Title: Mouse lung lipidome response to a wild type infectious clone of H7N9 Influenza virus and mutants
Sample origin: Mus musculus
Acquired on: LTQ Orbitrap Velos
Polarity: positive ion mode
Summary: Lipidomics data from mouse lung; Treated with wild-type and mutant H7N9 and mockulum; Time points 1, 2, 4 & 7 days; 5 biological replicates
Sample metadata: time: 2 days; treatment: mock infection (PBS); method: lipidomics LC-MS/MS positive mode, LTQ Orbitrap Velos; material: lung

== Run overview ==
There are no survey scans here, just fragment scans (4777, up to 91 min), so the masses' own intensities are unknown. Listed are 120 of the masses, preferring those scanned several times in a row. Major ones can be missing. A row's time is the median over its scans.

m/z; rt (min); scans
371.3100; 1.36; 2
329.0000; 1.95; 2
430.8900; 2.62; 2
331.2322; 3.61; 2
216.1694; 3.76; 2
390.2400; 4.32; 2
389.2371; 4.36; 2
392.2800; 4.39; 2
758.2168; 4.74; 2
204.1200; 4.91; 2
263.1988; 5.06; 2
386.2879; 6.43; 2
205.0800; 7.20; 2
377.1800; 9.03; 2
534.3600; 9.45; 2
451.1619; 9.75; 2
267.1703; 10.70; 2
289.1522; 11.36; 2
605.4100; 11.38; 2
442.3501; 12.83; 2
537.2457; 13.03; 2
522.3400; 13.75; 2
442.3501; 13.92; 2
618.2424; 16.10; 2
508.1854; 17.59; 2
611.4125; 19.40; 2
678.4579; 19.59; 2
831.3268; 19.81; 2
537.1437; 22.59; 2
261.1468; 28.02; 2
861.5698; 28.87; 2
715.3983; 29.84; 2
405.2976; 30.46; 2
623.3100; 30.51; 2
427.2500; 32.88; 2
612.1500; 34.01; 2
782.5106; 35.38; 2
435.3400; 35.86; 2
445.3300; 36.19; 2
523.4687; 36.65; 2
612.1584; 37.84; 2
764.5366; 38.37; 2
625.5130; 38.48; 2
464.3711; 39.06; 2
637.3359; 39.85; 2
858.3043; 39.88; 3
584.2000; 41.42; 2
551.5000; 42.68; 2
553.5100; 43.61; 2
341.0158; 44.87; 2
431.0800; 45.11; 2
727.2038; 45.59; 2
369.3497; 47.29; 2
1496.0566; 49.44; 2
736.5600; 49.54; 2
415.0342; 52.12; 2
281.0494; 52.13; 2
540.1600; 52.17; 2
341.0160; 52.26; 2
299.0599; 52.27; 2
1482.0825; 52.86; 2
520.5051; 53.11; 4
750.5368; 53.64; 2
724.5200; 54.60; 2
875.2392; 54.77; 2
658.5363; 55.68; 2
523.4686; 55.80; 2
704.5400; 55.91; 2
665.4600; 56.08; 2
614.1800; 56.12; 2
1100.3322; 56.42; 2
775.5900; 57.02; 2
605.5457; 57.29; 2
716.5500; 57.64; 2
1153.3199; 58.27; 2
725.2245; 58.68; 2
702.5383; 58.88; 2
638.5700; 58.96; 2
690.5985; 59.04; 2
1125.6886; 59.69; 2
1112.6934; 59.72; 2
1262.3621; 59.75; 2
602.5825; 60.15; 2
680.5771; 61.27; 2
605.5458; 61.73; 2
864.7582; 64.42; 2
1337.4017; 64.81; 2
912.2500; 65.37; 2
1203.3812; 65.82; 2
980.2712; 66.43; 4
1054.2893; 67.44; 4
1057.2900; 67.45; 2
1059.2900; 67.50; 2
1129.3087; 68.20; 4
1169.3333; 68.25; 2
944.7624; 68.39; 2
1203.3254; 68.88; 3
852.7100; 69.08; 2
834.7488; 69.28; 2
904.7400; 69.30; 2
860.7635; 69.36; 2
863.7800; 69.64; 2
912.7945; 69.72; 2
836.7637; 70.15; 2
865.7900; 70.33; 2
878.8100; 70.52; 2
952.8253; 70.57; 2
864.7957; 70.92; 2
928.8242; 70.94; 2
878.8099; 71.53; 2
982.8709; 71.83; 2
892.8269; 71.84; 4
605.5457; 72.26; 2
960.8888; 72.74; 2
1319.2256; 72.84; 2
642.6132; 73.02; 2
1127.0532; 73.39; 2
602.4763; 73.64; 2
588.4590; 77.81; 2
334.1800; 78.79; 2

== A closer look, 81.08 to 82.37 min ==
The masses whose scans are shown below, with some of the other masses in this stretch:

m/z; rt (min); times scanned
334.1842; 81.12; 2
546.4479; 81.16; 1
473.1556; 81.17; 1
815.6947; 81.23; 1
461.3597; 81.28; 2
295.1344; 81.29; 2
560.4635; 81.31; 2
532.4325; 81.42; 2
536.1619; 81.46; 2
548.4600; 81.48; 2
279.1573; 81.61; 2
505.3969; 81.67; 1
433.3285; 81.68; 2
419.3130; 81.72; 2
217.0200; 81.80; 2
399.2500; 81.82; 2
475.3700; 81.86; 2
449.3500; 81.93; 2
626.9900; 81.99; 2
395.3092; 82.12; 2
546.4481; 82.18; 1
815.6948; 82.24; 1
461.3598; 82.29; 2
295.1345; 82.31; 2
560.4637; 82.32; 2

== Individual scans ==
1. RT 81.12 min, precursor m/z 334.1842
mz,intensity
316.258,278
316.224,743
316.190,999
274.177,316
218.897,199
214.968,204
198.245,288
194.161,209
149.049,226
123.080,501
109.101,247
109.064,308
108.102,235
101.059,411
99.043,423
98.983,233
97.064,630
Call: Fragments with one fitting formula: 123.080 C8H11O+, 109.101 C8H13+, 109.064 C7H9O+, 99.043 C5H7O2+, 97.064 C6H9O+. Formula: undetermined. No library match.

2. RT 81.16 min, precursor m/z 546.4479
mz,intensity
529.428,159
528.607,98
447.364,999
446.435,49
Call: Best ion formula, uncertain: C34H60NO4+.

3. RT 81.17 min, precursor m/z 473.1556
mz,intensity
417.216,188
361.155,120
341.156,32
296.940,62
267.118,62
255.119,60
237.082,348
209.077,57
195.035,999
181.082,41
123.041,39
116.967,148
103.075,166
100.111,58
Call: Fragments with one fitting formula: 103.075 C5H11O2+, 100.111 C6H14N+. Formula: undetermined. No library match.

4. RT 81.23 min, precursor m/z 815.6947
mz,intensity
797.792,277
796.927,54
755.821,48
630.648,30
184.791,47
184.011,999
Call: Best ion formula, uncertain: C47H96N2O6P+. A better scan would help confirm this.

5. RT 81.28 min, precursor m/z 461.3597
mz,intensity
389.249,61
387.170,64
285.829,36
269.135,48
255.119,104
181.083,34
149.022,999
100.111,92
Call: Best ion formula, uncertain: C29H49O4+. A better scan would help confirm this.
Peak assignments:
- 149.022 C8H5O3+

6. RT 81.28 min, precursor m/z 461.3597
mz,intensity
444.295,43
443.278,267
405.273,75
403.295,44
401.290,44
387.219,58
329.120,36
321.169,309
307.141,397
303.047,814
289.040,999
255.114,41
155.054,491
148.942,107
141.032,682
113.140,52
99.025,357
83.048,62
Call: Ion formula C29H49O4+; adduct and structure open. A better scan would help confirm this. Much of the strong signal is not assigned to this ion.

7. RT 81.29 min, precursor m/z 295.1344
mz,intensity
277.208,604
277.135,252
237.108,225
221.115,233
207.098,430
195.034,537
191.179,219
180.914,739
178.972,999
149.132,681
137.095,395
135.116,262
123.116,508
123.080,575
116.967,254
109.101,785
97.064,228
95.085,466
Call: Fragments with one fitting formula: 149.132 C11H17+, 137.095 C9H13O+, 135.116 C10H15+, 123.116 C9H15+, 123.080 C8H11O+, 109.101 C8H13+, 97.064 C6H9O+, 95.085 C7H11+. Formula: undetermined. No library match.

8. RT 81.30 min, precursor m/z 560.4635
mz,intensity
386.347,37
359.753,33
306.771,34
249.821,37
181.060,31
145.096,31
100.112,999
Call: Best ion formula, uncertain: C35H62NO4+.
Peak assignments:
- 100.112 C6H14N+

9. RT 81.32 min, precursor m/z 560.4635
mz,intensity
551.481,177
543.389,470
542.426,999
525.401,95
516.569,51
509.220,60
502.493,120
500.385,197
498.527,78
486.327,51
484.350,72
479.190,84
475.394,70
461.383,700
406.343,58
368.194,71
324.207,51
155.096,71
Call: Best ion formula, uncertain: C35H62NO4+. A better scan would help confirm this.

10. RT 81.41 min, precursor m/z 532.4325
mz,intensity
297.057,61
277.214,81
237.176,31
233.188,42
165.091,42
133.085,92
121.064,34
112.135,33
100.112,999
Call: Candidate ion formulas, none certain: C33H58NO4+, score 0.82. If C33H58NO4+: fragment formulas: 277.214 C18H29O2+, 233.188 C16H25O+, 165.091 C10H13O2+, 100.112 C6H14N+. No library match.

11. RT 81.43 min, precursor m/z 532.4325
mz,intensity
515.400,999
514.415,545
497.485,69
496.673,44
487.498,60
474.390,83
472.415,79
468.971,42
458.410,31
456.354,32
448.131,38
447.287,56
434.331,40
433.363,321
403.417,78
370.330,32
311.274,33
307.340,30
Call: Best ion formula, uncertain: C33H58NO4+.

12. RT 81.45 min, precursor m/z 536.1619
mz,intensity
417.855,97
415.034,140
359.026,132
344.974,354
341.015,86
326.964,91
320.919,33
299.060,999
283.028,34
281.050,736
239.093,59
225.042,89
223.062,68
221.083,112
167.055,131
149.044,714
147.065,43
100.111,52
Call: Fragments with one fitting formula: 149.044 C5H9O5+, 100.111 C6H14N+. Formula: undetermined. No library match.

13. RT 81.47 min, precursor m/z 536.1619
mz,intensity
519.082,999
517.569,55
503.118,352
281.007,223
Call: Likely siloxane background ion. A better scan would help confirm this.

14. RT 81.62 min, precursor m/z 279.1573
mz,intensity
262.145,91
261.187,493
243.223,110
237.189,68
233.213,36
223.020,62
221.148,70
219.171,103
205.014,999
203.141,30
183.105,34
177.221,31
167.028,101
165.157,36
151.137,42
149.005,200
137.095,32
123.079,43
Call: Ion formula C16H23O4+; adduct and structure open. A better scan would help confirm this. Much of the strong signal is not assigned to this ion.

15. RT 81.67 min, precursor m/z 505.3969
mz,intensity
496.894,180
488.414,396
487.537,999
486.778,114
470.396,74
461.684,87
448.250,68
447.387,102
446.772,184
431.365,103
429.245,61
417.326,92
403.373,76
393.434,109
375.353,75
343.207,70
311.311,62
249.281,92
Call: Best ion formula, uncertain: C30H53N2O4+. A better scan would help confirm this. Much of the strong signal is not assigned to this ion.

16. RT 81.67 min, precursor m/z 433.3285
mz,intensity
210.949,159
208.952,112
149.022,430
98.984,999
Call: Best ion formula, uncertain: C27H45O4+. Much of the strong signal is not assigned to this ion.

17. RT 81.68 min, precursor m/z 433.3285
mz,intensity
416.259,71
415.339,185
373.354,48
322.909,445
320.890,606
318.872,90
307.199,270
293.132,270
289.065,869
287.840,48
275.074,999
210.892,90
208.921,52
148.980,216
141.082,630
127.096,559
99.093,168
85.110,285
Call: Best ion formula, uncertain: C27H45O4+. This ion alone may not settle the call. Much of the strong signal is not assigned to this ion.

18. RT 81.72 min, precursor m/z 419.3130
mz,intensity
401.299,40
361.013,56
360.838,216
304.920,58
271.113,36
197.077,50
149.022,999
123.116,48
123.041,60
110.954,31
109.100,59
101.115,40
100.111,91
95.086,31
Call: Tentatively Diisononyl phthalate, CC(C)CCCCCCOC(=O)c1ccccc1C(=O)OCCCCCCC(C)C or a related isomer (C26H42O4, [M+H]+).
Peak assignments:
- 109.100 C8H13+
- 123.116 C9H15+
- 149.022 C8H5O3+

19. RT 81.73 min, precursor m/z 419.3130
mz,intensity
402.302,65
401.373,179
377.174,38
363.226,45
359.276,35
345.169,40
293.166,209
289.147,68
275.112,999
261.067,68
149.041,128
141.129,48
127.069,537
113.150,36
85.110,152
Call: Best ion formula, uncertain: C26H43O4+. A better scan would help confirm this. Much of the strong signal is not assigned to this ion.

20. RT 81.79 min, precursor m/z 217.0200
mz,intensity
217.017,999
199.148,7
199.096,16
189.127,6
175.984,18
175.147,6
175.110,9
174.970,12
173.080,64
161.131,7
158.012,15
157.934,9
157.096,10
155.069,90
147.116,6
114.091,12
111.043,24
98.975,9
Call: Formula: undetermined. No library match.

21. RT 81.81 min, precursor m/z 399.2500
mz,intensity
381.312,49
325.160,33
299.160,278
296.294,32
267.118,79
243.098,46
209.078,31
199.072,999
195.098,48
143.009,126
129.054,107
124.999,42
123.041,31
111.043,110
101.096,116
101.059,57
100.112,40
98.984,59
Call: [M+H]+ of C18H39O7P; probably Tri(butoxyethyl)phosphate, CCCCOCCOP(=O)(OCCOCCCC)OCCOCCCC or a near isomer. Class: Organic phosphoric acids and derivatives.
Chance of each structure for C18H39O7P [M+H]+:
- Tri(butoxyethyl)phosphate, CCCCOCCOP(=O)(OCCOCCCC)OCCOCCCC: 0.45
- other: 0.55
Peak assignments:
- 98.984 H4O4P+
- 101.059 C5H9O2+
- 101.096 C6H13O+
- 111.043 C6H7O2+
- 124.999 C2H6O4P+
- 129.054 C6H9O3+
- 143.009 C2H8O5P+
- 199.072 C6H16O5P+
- 243.098 C8H20O6P+
- 299.160 C12H28O6P+

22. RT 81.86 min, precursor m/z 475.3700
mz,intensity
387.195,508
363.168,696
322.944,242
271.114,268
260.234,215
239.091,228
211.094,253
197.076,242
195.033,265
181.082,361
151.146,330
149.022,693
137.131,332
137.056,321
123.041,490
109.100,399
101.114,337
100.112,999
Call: Fragments with one fitting formula: 109.100 C8H13+, 100.112 C6H14N+. Formula: undetermined. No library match.

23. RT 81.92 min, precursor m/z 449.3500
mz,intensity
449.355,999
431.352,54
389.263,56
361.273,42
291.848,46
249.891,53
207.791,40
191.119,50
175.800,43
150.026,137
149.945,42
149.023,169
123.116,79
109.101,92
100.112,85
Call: Fragments with one fitting formula: 123.116 C9H15+, 109.101 C8H13+, 100.112 C6H14N+. Formula: undetermined. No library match.

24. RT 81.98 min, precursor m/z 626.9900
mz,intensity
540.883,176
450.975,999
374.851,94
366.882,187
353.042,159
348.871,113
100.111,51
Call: Likely inorganic or metal-containing ion.

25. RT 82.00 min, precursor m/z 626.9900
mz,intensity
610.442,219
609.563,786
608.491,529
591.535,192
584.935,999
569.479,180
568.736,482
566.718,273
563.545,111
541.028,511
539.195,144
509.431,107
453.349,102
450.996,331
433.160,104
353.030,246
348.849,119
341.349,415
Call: Likely inorganic or metal-containing ion. A better scan would help confirm this.

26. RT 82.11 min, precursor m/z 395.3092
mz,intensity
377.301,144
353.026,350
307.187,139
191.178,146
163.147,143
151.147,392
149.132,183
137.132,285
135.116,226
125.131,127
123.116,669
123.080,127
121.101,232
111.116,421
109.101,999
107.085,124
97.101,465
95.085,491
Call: Neutral losses: H2O to 377.301. Fragments with one fitting formula: 163.147 C12H19+, 151.147 C11H19+, 149.132 C11H17+, 137.132 C10H17+, 135.116 C10H15+, 125.131 C9H17+, 123.116 C9H15+, 123.080 C8H11O+, 121.101 C9H13+, 111.116 C8H15+, 109.101 C8H13+, 107.085 C8H11+, 97.101 C7H13+, 95.085 C7H11+. Candidate ion formulas, none certain: C19H43N2O6+, score 0.17. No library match.

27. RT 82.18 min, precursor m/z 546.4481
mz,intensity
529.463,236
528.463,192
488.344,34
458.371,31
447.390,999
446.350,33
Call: Best ion formula, uncertain: C34H60NO4+. A better scan would help confirm this.

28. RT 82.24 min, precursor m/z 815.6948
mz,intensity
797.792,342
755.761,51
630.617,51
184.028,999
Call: Likely the lipid SM 42:1;O2 (C47H95N2O6P, [M+H]+). A better scan would help confirm this.
Peak assignments:
- 184.028 C8H9O3P+•
- 630.617 C42H80NO2+

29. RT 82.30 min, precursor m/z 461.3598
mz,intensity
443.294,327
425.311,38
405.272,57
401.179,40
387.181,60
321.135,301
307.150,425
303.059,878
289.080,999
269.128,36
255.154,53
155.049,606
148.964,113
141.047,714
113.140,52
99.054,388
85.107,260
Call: Best ion formula, uncertain: C29H49O4+. A better scan would help confirm this. Much of the strong signal is not assigned to this ion.

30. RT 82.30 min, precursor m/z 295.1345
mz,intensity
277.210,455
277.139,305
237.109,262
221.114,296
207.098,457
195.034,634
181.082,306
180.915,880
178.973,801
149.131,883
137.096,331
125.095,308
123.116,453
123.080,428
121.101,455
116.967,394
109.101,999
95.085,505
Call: Fragments with one fitting formula: 149.131 C11H17+, 137.096 C9H13O+, 125.095 C8H13O+, 123.116 C9H15+, 123.080 C8H11O+, 121.101 C9H13+, 109.101 C8H13+, 95.085 C7H11+. Formula: undetermined. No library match.

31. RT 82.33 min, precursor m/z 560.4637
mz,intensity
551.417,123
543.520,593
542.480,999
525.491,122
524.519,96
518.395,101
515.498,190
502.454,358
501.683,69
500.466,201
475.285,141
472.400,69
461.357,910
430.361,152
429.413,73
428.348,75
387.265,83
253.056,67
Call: Best ion formula, uncertain: C35H62NO4+. A better scan would help confirm this. Much of the strong signal is not assigned to this ion.

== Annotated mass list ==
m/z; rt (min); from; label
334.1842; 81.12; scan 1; no label
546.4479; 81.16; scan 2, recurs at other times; tentatively C34H60NO4+ (perhaps background, or a peak's tail)
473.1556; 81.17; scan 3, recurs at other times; no label (perhaps background, or a peak's tail)
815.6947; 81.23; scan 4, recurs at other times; tentatively C47H96N2O6P+ (perhaps background, or a peak's tail)
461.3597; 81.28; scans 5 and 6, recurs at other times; tentatively C29H49O4+ (perhaps background, or a peak's tail)
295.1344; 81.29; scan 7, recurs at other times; no label (perhaps background, or a peak's tail)
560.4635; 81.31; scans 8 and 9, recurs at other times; tentatively C35H62NO4+ (perhaps background, or a peak's tail)
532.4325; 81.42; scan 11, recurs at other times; tentatively C33H58NO4+ (perhaps background, or a peak's tail)
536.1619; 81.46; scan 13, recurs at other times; probably a siloxane background ion (perhaps background, or a peak's tail)
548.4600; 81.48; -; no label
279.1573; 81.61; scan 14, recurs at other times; probably C16H23O4+ (the spectrum may be mixed) (perhaps background, or a peak's tail)
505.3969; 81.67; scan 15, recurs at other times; tentatively C30H53N2O4+ (the spectrum may be mixed) (perhaps background, or a peak's tail)
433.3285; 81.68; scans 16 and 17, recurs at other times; tentatively C27H45O4+ (the spectrum may be mixed) (perhaps background, or a peak's tail)
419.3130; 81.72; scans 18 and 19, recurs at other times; tentatively Diisononyl phthalate or an isomer, C26H42O4 [M+H]+, usually a lab contaminant (perhaps background, or a peak's tail)
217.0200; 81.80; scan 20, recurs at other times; no label (perhaps background, or a peak's tail)
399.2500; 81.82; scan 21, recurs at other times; likely Tri(butoxyethyl)phosphate or an isomer, C18H39O7P [M+H]+, usually a lab contaminant (perhaps background, or a peak's tail)
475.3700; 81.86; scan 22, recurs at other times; no label (perhaps background, or a peak's tail)
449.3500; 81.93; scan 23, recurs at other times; no label (perhaps background, or a peak's tail)
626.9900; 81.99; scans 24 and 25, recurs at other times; probably an inorganic or metal-containing ion (perhaps background, or a peak's tail)
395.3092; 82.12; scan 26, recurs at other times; no label (perhaps background, or a peak's tail)
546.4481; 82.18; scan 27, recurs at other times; tentatively C34H60NO4+ (perhaps background, or a peak's tail)
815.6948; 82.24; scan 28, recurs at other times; likely SM 42:1;O2, C47H95N2O6P [M+H]+ (perhaps background, or a peak's tail)
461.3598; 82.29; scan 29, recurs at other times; tentatively C29H49O4+ (the spectrum may be mixed) (perhaps background, or a peak's tail)
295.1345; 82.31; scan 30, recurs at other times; no label (perhaps background, or a peak's tail)
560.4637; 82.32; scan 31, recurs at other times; tentatively C35H62NO4+ (the spectrum may be mixed) (perhaps background, or a peak's tail)